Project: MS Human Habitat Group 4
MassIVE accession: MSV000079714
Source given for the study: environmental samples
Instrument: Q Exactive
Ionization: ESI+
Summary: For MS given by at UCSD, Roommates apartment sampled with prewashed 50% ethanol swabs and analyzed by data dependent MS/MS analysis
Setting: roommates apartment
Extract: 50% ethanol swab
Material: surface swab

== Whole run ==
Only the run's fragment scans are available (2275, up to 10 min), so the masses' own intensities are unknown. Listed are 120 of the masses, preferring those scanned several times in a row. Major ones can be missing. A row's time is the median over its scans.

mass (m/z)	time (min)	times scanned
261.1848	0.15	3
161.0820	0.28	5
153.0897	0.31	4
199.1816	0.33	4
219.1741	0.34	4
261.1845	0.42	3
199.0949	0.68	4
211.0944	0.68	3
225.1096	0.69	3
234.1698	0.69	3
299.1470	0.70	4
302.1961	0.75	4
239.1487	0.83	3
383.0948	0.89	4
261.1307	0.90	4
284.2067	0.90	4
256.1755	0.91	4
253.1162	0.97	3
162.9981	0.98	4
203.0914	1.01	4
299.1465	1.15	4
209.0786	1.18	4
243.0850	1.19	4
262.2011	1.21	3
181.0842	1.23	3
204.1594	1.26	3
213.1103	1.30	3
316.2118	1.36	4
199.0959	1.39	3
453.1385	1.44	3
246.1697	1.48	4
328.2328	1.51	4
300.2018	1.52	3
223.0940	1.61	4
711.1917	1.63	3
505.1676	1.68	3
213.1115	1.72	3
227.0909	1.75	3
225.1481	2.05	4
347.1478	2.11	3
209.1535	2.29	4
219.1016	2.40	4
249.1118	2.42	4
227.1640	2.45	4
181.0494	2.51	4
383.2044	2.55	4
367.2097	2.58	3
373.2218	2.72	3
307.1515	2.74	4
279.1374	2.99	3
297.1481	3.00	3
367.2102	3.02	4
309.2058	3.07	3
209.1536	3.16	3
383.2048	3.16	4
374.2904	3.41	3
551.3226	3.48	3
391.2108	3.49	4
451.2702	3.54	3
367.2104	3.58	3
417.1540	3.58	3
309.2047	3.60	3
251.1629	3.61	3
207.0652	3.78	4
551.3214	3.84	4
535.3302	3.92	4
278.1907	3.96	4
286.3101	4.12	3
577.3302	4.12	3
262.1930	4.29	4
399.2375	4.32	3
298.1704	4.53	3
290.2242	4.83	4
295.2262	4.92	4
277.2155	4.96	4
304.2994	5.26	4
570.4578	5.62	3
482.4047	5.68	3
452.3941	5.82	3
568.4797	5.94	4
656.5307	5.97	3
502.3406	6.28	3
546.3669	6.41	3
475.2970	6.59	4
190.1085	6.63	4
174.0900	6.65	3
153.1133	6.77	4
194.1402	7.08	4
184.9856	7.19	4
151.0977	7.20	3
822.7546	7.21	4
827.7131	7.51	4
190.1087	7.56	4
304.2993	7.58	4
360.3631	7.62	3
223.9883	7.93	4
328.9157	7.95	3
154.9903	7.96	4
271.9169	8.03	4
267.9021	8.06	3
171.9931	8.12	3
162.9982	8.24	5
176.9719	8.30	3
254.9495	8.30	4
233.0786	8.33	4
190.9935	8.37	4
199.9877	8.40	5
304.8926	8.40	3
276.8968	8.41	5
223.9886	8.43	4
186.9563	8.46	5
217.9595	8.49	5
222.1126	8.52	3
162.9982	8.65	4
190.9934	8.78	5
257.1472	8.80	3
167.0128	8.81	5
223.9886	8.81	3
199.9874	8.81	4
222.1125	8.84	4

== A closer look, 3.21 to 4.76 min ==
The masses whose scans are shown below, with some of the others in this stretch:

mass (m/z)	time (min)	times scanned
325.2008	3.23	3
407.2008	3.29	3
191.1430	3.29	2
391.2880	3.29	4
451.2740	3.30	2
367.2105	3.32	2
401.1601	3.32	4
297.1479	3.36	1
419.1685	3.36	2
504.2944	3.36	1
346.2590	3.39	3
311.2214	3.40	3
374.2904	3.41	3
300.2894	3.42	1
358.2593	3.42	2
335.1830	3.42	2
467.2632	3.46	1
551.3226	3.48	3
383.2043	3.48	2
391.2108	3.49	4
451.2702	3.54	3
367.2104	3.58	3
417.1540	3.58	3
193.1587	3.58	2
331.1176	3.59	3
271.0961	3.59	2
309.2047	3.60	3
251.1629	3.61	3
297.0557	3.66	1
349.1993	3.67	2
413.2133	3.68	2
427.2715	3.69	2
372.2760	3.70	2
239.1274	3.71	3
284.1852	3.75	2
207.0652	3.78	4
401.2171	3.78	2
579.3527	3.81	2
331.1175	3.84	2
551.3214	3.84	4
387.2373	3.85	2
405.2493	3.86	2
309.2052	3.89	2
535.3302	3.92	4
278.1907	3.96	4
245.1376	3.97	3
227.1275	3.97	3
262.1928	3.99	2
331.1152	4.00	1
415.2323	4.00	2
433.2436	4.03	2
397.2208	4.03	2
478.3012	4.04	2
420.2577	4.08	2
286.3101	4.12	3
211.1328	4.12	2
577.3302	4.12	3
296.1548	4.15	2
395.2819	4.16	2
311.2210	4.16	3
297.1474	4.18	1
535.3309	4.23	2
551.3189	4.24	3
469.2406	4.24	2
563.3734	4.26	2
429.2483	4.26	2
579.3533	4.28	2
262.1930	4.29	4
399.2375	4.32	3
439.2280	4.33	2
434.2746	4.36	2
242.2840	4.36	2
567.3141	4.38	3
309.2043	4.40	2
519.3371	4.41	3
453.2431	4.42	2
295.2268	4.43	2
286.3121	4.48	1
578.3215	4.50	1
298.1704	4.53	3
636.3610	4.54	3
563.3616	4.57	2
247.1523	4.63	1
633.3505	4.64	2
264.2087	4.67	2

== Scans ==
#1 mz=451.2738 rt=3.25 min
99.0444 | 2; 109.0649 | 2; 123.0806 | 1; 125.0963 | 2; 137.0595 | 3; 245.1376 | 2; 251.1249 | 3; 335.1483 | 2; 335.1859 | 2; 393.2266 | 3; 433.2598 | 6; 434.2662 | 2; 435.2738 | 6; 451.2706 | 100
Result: By mass alone: 109.0649 C7H9O+, 99.0444 C5H7O2+.

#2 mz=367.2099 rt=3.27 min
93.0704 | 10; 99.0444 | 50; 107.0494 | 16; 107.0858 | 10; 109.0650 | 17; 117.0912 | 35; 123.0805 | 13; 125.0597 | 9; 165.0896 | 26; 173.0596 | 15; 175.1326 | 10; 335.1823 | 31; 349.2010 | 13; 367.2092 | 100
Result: Neutral losses: H2O to 349.2010. By mass alone: 125.0597 C7H9O2+, 117.0912 C6H13O2+, 109.0650 C7H9O+, 107.0858 C8H11+, 107.0494 C7H7O+, 99.0444 C5H7O2+, 93.0704 C7H9+.

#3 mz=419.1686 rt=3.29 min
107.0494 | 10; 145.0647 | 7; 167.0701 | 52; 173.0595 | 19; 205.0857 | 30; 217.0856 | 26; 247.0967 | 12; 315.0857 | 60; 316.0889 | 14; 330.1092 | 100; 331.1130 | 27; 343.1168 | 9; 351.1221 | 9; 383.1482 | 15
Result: Likely syringaresinol, COc1cc(C2OCC3C(c4cc(OC)c(O)c(OC)c4)OCC23)cc(OC)c1O or a close isomer (C22H26O8, [M+H]+). Estimated probability 0.80.
Annotated peaks:
  m/z 383.1482 C22H23O6+ (2 H2O lost)
  m/z 351.1221 C21H19O5+
  m/z 343.1168 C19H19O6+ (C3H8O2 lost)
  m/z 330.1092 C18H18O6+•
  m/z 315.0857 C17H15O6+ (C5H12O2 lost)
  m/z 247.0967 C14H15O4+ (C8H12O4 lost)
  m/z 217.0856 C13H13O3+
  m/z 205.0857 C12H13O3+
  m/z 173.0595 C11H9O2+
  m/z 167.0701 C9H11O3+
  m/z 145.0647 C10H9O+
  m/z 107.0494 C7H7O+
Chance of each structure for C22H26O8 [M+H]+:
  syringaresinol, COc1cc(C2OCC3C(c4cc(OC)c(O)c(OC)c4)OCC23)cc(OC)c1O (0.33)
  something else (0.67)

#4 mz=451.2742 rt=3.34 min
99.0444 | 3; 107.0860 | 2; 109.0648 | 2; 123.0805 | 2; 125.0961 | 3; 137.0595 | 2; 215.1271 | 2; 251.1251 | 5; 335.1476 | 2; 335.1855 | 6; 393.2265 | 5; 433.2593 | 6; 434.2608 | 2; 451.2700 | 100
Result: By mass alone: 109.0648 C7H9O+, 107.0860 C8H11+, 99.0444 C5H7O2+.

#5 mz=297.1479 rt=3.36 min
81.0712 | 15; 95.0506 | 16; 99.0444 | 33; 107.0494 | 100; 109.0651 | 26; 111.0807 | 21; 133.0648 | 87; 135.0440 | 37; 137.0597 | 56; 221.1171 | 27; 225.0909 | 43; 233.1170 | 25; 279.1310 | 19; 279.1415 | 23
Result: Best ion formula, uncertain: C19H21O3+. A better scan would help confirm this. Estimated probability 0.72.
Annotated peaks:
  m/z 233.1170 C14H17O3+ (C5H4 lost)
  m/z 225.0909 C15H13O2+ (C4H8O lost)
  m/z 221.1171 C13H17O3+ (C6H4 lost)
  m/z 137.0597 C8H9O2+ (C11H12O lost)
  m/z 135.0440 C8H7O2+ (C11H14O lost)
  m/z 133.0648 C9H9O+ (C10H12O2 lost)
  m/z 111.0807 C7H11O+ (C12H10O2 lost)
  m/z 109.0651 C7H9O+ (C12H12O2 lost)
  m/z 107.0494 C7H7O+ (C12H14O2 lost)
  m/z 99.0444 C5H7O2+ (C14H14O lost)

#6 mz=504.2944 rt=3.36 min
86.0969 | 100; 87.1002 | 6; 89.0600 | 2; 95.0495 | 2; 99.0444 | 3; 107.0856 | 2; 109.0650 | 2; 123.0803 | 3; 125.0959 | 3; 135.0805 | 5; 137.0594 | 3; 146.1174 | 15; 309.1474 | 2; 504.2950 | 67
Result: Tentative formulas, best first: C28H42NO7+ 0.39. By mass alone: 146.1174 C7H16NO2+, 135.0805 C9H11O+, 86.0969 C5H12N+.

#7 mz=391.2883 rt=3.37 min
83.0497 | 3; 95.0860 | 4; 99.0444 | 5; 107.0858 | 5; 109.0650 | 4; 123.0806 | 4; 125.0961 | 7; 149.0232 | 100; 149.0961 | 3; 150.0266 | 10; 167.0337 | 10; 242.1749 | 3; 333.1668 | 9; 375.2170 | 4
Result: Tentative formulas, best first: C21H43O4S+ 0.10.

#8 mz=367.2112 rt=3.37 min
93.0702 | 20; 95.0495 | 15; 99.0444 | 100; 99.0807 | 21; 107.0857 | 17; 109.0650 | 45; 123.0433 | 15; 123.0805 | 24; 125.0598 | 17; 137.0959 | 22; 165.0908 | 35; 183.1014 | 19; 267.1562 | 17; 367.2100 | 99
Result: Ion formula C20H31O6+; adduct and structure open. A better scan would help confirm this. Estimated probability 0.91.
Annotated peaks:
  m/z 367.2100 C20H31O6+ precursor
  m/z 183.1014 C10H15O3+ (C10H16O3 lost)
  m/z 165.0908 C10H13O2+
  m/z 137.0959 C9H13O+
  m/z 125.0598 C7H9O2+
  m/z 123.0433 C7H7O2+
  m/z 109.0650 C7H9O+
  m/z 107.0857 C8H11+
  m/z 99.0807 C6H11O+
  m/z 99.0444 C5H7O2+
  m/z 95.0495 C6H7O+
  m/z 93.0702 C7H9+

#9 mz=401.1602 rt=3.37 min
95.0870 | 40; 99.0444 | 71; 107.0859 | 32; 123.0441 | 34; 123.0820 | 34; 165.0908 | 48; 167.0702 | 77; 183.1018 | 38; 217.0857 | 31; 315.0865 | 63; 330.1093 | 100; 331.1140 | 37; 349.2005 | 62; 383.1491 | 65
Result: Best ion formula, uncertain: C22H25O7+. Estimated probability 0.57.
Annotated peaks:
  m/z 383.1491 C22H23O6+ (H2O lost)
  m/z 330.1093 C18H18O6+•
  m/z 315.0865 C17H15O6+ (C5H10O lost)
  m/z 217.0857 C13H13O3+ (C9H12O4 lost)
  m/z 183.1018 C10H15O3+
  m/z 167.0702 C9H11O3+
  m/z 165.0908 C10H13O2+
  m/z 123.0441 C7H7O2+
  m/z 107.0859 C8H11+
  m/z 99.0444 C5H7O2+

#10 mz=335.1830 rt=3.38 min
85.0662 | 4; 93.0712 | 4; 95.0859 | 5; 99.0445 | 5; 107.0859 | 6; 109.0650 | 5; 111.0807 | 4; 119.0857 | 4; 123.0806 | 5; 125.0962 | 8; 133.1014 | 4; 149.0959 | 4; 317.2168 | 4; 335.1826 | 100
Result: Ion C17H28NaO5+, likely [M+Na]+ of C17H28O5; structure open. Another ion of the same compound would help confirm this. Estimated probability 0.72.
Annotated peaks:
  m/z 335.1826 C17H28NaO5+ precursor
  m/z 149.0959 C10H13O+ (C7H15NaO4 lost)
  m/z 133.1014 C10H13+
  m/z 119.0857 C9H11+
  m/z 111.0807 C7H11O+
  m/z 109.0650 C7H9O+
  m/z 107.0859 C8H11+
  m/z 99.0445 C5H7O2+
  m/z 95.0859 C7H11+

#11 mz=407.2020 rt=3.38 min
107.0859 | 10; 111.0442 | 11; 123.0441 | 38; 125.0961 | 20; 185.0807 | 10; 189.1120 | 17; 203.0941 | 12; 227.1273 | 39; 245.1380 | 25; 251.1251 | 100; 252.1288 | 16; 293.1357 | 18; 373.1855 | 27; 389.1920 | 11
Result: Neutral losses: H2O to 389.1920. By mass alone: 123.0441 C7H7O2+, 111.0442 C6H7O2+, 107.0859 C8H11+.

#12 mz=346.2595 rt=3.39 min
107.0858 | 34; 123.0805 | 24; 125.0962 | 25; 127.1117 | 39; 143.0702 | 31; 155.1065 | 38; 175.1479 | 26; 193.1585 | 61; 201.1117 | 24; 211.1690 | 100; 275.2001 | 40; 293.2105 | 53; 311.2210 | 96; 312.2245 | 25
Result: Ion C18H36NO5+, likely [M+NH4]+ of C18H32O5; structure open. Estimated probability 0.89.
Annotated peaks:
  m/z 311.2210 C18H31O4+ (H2O + NH3 lost)
  m/z 293.2105 C18H29O3+ (2 H2O + NH3 lost)
  m/z 275.2001 C18H27O2+
  m/z 211.1690 C13H23O2+ (C5H13NO3 lost)
  m/z 201.1117 C10H17O4+ (C8H19NO lost)
  m/z 175.1479 C13H19+
  m/z 155.1065 C9H15O2+ (C9H21NO3 lost)
  m/z 143.0702 C7H11O3+
  m/z 127.1117 C8H15O+
  m/z 107.0858 C8H11+

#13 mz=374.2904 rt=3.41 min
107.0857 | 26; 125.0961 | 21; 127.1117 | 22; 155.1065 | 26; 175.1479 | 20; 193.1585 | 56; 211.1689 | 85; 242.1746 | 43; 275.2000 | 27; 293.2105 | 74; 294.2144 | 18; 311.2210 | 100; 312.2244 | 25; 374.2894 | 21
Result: Best ion formula, uncertain: C20H40NO5+. A better scan would help confirm this. Estimated probability 0.73.
Annotated peaks:
  m/z 374.2894 C20H40NO5+ precursor
  m/z 311.2210 C18H31O4+
  m/z 293.2105 C18H29O3+
  m/z 275.2000 C18H27O2+
  m/z 242.1746 C13H24NO3+ (C7H16O2 lost)
  m/z 211.1689 C13H23O2+ (C7H17NO3 lost)
  m/z 193.1585 C13H21O+
  m/z 175.1479 C13H19+
  m/z 155.1065 C9H15O2+
  m/z 127.1117 C8H15O+
  m/z 107.0857 C8H11+

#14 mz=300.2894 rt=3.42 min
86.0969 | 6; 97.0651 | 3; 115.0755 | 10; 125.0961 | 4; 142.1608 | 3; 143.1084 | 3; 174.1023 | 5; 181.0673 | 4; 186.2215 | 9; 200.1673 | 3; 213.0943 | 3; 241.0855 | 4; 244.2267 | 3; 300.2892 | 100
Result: Ion C18H38NO2+, likely [M+H]+ of C18H37NO2; structure open.

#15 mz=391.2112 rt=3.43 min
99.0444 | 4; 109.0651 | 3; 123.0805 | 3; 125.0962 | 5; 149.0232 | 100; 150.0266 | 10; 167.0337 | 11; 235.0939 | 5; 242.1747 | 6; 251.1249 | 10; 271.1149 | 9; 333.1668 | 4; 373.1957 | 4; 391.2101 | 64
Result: Best ion formula, uncertain: C22H31O6+. A better scan would help confirm this. Estimated probability 0.86.
Annotated peaks:
  m/z 391.2101 C22H31O6+ precursor
  m/z 167.0337 C8H7O4+
  m/z 149.0232 C8H5O3+
  m/z 99.0444 C5H7O2+

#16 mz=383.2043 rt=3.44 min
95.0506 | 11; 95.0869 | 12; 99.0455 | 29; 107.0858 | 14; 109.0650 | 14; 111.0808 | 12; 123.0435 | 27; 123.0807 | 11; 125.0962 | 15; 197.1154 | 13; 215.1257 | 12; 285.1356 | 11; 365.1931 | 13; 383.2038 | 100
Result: Best ion formula, uncertain: C18H32NaO7+. The call may need more than this one scan. Estimated probability 0.68.
Annotated peaks:
  m/z 383.2038 C18H32NaO7+ precursor
  m/z 365.1931 C18H30NaO6+ (H2O lost)
  m/z 215.1257 C9H20NaO4+ (C9H12O3 lost)
  m/z 197.1154 C9H18NaO3+ (C9H14O4 lost)
  m/z 123.0435 C7H7O2+
  m/z 111.0808 C7H11O+
  m/z 109.0650 C7H9O+
  m/z 107.0858 C8H11+

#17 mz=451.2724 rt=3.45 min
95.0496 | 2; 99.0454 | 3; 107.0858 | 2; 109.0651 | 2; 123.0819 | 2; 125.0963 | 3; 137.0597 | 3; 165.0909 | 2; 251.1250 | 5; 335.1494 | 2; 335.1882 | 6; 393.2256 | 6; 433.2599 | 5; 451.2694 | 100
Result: By mass alone: 109.0651 C7H9O+, 107.0858 C8H11+, 95.0496 C6H7O+.

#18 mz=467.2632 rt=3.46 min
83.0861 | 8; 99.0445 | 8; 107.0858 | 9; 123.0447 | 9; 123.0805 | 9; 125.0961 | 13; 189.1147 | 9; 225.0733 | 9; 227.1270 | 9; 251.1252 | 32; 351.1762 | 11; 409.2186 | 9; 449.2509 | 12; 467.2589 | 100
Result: By mass alone: 123.0447 C7H7O2+, 107.0858 C8H11+, 99.0445 C5H7O2+, 83.0861 C6H11+.

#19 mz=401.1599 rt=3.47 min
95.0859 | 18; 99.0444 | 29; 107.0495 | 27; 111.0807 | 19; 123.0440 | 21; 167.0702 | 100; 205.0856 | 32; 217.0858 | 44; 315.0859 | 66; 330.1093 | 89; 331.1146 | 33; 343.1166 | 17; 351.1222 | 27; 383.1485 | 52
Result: Best ion formula, uncertain: C22H25O7+. Estimated probability 0.81.
Annotated peaks:
  m/z 383.1485 C22H23O6+ (H2O lost)
  m/z 351.1222 C21H19O5+
  m/z 343.1166 C19H19O6+ (C3H6O lost)
  m/z 330.1093 C18H18O6+•
  m/z 315.0859 C17H15O6+ (C5H10O lost)
  m/z 217.0858 C13H13O3+ (C9H12O4 lost)
  m/z 205.0856 C12H13O3+ (C10H12O4 lost)
  m/z 167.0702 C9H11O3+
  m/z 123.0440 C7H7O2+
  m/z 111.0807 C7H11O+
  m/z 107.0495 C7H7O+
  m/z 99.0444 C5H7O2+
  m/z 95.0859 C7H11+

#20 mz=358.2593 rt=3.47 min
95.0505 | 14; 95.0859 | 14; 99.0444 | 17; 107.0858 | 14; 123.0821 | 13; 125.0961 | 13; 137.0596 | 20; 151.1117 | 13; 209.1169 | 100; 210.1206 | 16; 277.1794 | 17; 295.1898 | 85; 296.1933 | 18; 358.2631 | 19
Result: Best ion formula, uncertain: C19H36NO5+. A better scan would help confirm this. Estimated probability 0.79.
Annotated peaks:
  m/z 358.2631 C19H36NO5+ precursor
  m/z 295.1898 C17H27O4+
  m/z 277.1794 C17H25O3+
  m/z 151.1117 C10H15O+
  m/z 137.0596 C8H9O2+
  m/z 107.0858 C8H11+
  m/z 99.0444 C5H7O2+
  m/z 95.0859 C7H11+

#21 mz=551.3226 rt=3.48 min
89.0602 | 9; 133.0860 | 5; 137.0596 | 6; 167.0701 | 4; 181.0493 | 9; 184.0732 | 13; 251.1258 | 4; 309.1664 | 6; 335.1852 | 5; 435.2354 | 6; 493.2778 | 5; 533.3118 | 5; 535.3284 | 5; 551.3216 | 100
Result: Neutral losses: H2O to 533.3118. By mass alone: 133.0860 C6H13O3+, 89.0602 C4H9O2+.

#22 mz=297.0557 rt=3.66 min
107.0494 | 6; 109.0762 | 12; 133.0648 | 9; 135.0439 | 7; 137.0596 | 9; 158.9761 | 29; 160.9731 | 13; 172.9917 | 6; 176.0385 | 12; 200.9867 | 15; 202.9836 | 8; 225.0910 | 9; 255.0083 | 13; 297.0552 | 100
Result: Likely imazalil, C=CCOC(Cn1ccnc1)c1ccc(Cl)cc1Cl (C14H14Cl2N2O, [M+H]+). Estimated probability 0.87.
Annotated peaks:
  m/z 297.0552 C14H15Cl2N2O+ precursor
  m/z 255.0083 C11H9Cl2N2O+ (C3H6 lost)
  m/z 200.9867 C9H7Cl2O+ (C5H8N2 lost)
  m/z 176.0385 C11H9Cl+•
  m/z 172.9917 C8H7Cl2+ (C6H8N2O lost)
  m/z 158.9761 C7H5Cl2+ (C7H10N2O lost)
  m/z 133.0648 C9H9O+ (C5H6Cl2N2 lost)
  m/z 109.0762 C6H9N2+ (C8H6Cl2O lost)
  m/z 107.0494 C7H7O+ (C7H8Cl2N2 lost)
Chance of each structure for C14H14Cl2N2O [M+H]+:
  imazalil, C=CCOC(Cn1ccnc1)c1ccc(Cl)cc1Cl (0.87)
  something else (0.13)

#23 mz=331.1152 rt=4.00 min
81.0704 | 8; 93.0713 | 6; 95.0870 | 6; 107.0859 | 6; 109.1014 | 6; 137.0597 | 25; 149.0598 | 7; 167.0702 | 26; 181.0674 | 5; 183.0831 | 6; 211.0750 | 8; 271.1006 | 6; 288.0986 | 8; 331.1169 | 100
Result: Tentative formulas, best first: C16H20NaO6+ 0.13. By mass alone: 109.1014 C8H13+, 107.0859 C8H11+, 81.0704 C6H9+.

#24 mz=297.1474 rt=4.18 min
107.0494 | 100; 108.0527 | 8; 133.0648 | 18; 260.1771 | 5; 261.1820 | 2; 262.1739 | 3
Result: Ion C19H21O3+, likely [M+H]+ of C19H20O3; structure open. Estimated probability 0.86.
Annotated peaks:
  m/z 133.0648 C9H9O+ (C10H12O2 lost)
  m/z 107.0494 C7H7O+ (C12H14O2 lost)
Chance of each structure for C19H20O3 [M+H]+:
  Platyphyllenone, O=C(C=CCCc1ccc(O)cc1)CCc1ccc(O)cc1 (0.37)
  something else (0.63)

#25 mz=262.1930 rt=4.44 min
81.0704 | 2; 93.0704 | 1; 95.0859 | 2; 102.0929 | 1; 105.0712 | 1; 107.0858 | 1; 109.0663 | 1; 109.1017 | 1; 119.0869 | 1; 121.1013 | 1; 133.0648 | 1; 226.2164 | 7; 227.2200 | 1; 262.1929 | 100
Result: Neutral losses: HCl to 226.2164. By mass alone: 121.1013 C9H13+, 109.1017 C8H13+, 107.0858 C8H11+, 95.0859 C7H11+, 93.0704 C7H9+, 81.0704 C6H9+.

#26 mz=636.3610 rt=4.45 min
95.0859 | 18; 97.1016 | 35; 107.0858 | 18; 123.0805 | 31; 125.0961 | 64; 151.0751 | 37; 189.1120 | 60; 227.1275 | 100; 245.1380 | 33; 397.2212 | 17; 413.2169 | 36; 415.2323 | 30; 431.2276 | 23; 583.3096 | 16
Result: Best ion formula, uncertain: C30H54NO13+.
Annotated peaks:
  m/z 583.3096 C30H47O11+ (2 H2O + NH3 lost)
  m/z 431.2276 C21H35O9+
  m/z 415.2323 C21H35O8+
  m/z 413.2169 C21H33O8+
  m/z 397.2212 C21H33O7+
  m/z 245.1380 C12H21O5+
  m/z 227.1275 C12H19O4+
  m/z 189.1120 C9H17O4+
  m/z 151.0751 C9H11O2+
  m/z 107.0858 C8H11+
  m/z 97.1016 C7H13+
  m/z 95.0859 C7H11+

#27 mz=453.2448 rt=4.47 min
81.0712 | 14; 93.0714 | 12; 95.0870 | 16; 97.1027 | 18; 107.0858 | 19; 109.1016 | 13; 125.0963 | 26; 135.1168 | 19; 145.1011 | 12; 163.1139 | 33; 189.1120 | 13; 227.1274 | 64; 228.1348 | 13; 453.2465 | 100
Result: The ion at 227.1274 would be the monomer if this is a proton-bound dimer. By mass alone: 145.1011 C11H13+, 135.1168 C10H15+, 109.1016 C8H13+, 107.0858 C8H11+.

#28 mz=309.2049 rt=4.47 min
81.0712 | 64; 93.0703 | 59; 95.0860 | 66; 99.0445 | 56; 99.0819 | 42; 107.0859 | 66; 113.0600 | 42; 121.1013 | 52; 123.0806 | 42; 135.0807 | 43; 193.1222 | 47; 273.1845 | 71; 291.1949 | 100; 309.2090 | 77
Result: Neutral losses: H2O to 291.1949, 2 H2O to 273.1845. By mass alone: 135.0807 C9H11O+, 121.1013 C9H13+, 113.0600 C6H9O2+, 107.0859 C8H11+, 99.0445 C5H7O2+, 95.0860 C7H11+, 93.0703 C7H9+.

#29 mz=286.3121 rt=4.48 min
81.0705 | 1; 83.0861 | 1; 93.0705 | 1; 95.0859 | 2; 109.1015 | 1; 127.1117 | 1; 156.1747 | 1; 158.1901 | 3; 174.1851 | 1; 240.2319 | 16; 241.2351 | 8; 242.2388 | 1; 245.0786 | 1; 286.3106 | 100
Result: Best ion formula, uncertain: C18H40NO+.

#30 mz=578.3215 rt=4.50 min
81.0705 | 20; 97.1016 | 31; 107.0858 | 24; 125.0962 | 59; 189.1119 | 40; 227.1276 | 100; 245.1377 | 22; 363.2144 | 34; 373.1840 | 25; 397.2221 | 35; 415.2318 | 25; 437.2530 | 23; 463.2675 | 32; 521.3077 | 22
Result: By mass alone: 107.0858 C8H11+, 97.1016 C7H13+, 81.0705 C6H9+.

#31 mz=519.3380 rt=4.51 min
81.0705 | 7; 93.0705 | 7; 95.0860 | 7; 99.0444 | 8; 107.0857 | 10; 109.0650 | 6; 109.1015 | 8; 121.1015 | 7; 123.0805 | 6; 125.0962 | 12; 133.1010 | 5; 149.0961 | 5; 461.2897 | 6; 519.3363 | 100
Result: Tentative formulas, best first: C24H47N4O8+ 0.12. By mass alone: 149.0961 C10H13O+, 133.1010 C10H13+, 121.1015 C9H13+, 109.1015 C8H13+, 109.0650 C7H9O+, 107.0857 C8H11+, 99.0444 C5H7O2+, 95.0860 C7H11+, 93.0705 C7H9+, 81.0705 C6H9+.

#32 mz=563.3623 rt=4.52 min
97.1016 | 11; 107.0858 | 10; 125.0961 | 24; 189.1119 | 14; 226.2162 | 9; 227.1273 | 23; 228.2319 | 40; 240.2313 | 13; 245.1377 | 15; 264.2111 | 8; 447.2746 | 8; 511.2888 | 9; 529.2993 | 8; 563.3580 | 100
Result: Tentative formulas, best first: C30H51N4O4S+ 0.16. By mass alone: 107.0858 C8H11+, 97.1016 C7H13+.

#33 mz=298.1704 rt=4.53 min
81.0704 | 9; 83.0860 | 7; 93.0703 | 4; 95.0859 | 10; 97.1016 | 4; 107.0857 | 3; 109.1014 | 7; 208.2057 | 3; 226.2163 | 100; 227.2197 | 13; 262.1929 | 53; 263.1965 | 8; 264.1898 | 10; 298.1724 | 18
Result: By mass alone: 95.0859 C7H11+, 83.0860 C6H11+, 81.0704 C6H9+.

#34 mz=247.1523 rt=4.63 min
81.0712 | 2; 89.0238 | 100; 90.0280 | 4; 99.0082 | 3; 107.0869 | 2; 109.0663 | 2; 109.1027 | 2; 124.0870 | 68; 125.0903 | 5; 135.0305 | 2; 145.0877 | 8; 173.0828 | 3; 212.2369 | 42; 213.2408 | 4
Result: By mass alone: 124.0870 C6H10N3+.

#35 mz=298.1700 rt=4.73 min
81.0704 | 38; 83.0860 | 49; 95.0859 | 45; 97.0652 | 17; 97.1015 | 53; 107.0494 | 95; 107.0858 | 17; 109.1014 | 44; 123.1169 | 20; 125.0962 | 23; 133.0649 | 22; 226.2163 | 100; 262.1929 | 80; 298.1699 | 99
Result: Neutral losses: HCl to 262.1929. By mass alone: 123.1169 C9H15+, 109.1014 C8H13+, 107.0858 C8H11+, 107.0494 C7H7O+, 97.1015 C7H13+, 97.0652 C6H9O+, 95.0859 C7H11+, 83.0860 C6H11+, 81.0704 C6H9+.

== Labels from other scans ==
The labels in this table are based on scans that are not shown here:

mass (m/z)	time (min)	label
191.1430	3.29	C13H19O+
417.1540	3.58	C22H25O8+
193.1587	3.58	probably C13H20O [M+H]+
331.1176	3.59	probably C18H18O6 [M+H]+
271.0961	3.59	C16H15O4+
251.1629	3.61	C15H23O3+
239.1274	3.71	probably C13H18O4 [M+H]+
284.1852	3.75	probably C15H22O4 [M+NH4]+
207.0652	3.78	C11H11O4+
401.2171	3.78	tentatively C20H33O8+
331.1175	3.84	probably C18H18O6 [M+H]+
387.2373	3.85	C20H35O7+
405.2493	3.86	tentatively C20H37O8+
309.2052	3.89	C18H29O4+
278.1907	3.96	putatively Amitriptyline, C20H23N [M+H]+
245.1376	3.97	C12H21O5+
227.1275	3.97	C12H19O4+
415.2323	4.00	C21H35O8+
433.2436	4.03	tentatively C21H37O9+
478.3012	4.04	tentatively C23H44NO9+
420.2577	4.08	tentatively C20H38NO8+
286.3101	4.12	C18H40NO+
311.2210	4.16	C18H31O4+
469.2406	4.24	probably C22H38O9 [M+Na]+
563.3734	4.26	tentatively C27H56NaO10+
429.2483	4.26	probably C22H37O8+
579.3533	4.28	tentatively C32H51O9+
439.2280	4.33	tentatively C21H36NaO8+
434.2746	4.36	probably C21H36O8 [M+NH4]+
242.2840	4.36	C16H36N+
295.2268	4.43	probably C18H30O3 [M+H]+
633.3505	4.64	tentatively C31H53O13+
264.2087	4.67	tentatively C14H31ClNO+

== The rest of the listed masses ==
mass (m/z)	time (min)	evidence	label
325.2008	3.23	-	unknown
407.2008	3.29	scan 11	unknown
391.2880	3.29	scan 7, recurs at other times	unknown (perhaps background, or a peak's tail)
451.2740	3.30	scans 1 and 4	unknown
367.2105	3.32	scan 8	probably C20H31O6+
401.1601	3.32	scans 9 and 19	tentatively C22H25O7+
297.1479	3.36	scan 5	tentatively C19H21O3+
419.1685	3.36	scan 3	likely syringaresinol or an isomer, C22H26O8 [M+H]+
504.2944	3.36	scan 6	unknown
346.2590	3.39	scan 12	probably C18H32O5 [M+NH4]+
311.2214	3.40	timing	probably [M+H-H2O]+ of the molecule that gives 346.2590 (C18H32O5)
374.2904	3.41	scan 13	tentatively C20H40NO5+
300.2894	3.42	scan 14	probably C18H37NO2 [M+H]+
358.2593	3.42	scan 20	tentatively C19H36NO5+
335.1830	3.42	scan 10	probably C17H28O5 [M+Na]+
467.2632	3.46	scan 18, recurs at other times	unknown (perhaps background, or a peak's tail)
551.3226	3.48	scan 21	unknown
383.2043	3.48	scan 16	tentatively C18H32NaO7+
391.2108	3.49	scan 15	tentatively C22H31O6+
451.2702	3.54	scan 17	unknown
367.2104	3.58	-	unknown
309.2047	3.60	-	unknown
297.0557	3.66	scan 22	likely imazalil, C14H14Cl2N2O [M+H]+
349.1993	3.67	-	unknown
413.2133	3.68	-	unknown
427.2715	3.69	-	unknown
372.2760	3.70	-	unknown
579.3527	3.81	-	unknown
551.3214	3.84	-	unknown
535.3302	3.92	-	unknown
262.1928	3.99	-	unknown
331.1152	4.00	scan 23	unknown
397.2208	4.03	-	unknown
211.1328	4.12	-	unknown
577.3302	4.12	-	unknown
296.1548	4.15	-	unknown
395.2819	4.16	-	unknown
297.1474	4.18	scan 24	probably C19H20O3 [M+H]+
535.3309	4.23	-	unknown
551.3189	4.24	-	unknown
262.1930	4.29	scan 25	unknown
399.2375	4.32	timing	probably [M+H-H2O]+ of the molecule that gives 434.2746 (C21H36O8)
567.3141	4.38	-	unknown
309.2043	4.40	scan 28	unknown
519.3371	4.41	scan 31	unknown
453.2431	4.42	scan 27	unknown
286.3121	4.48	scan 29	tentatively C18H40NO+
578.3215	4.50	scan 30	unknown
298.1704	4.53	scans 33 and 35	unknown
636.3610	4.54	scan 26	tentatively C30H54NO13+
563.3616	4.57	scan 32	unknown
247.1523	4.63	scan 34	unknown

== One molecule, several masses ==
- At 3.39 min, 2 masses probably come from one molecule, C18H32O5: 346.2590 [M+NH4]+ and 311.2214 [M+H-H2O]+.
- At 4.36 min, 2 masses probably come from one molecule, C21H36O8: 434.2746 [M+NH4]+ and 399.2375 [M+H-H2O]+.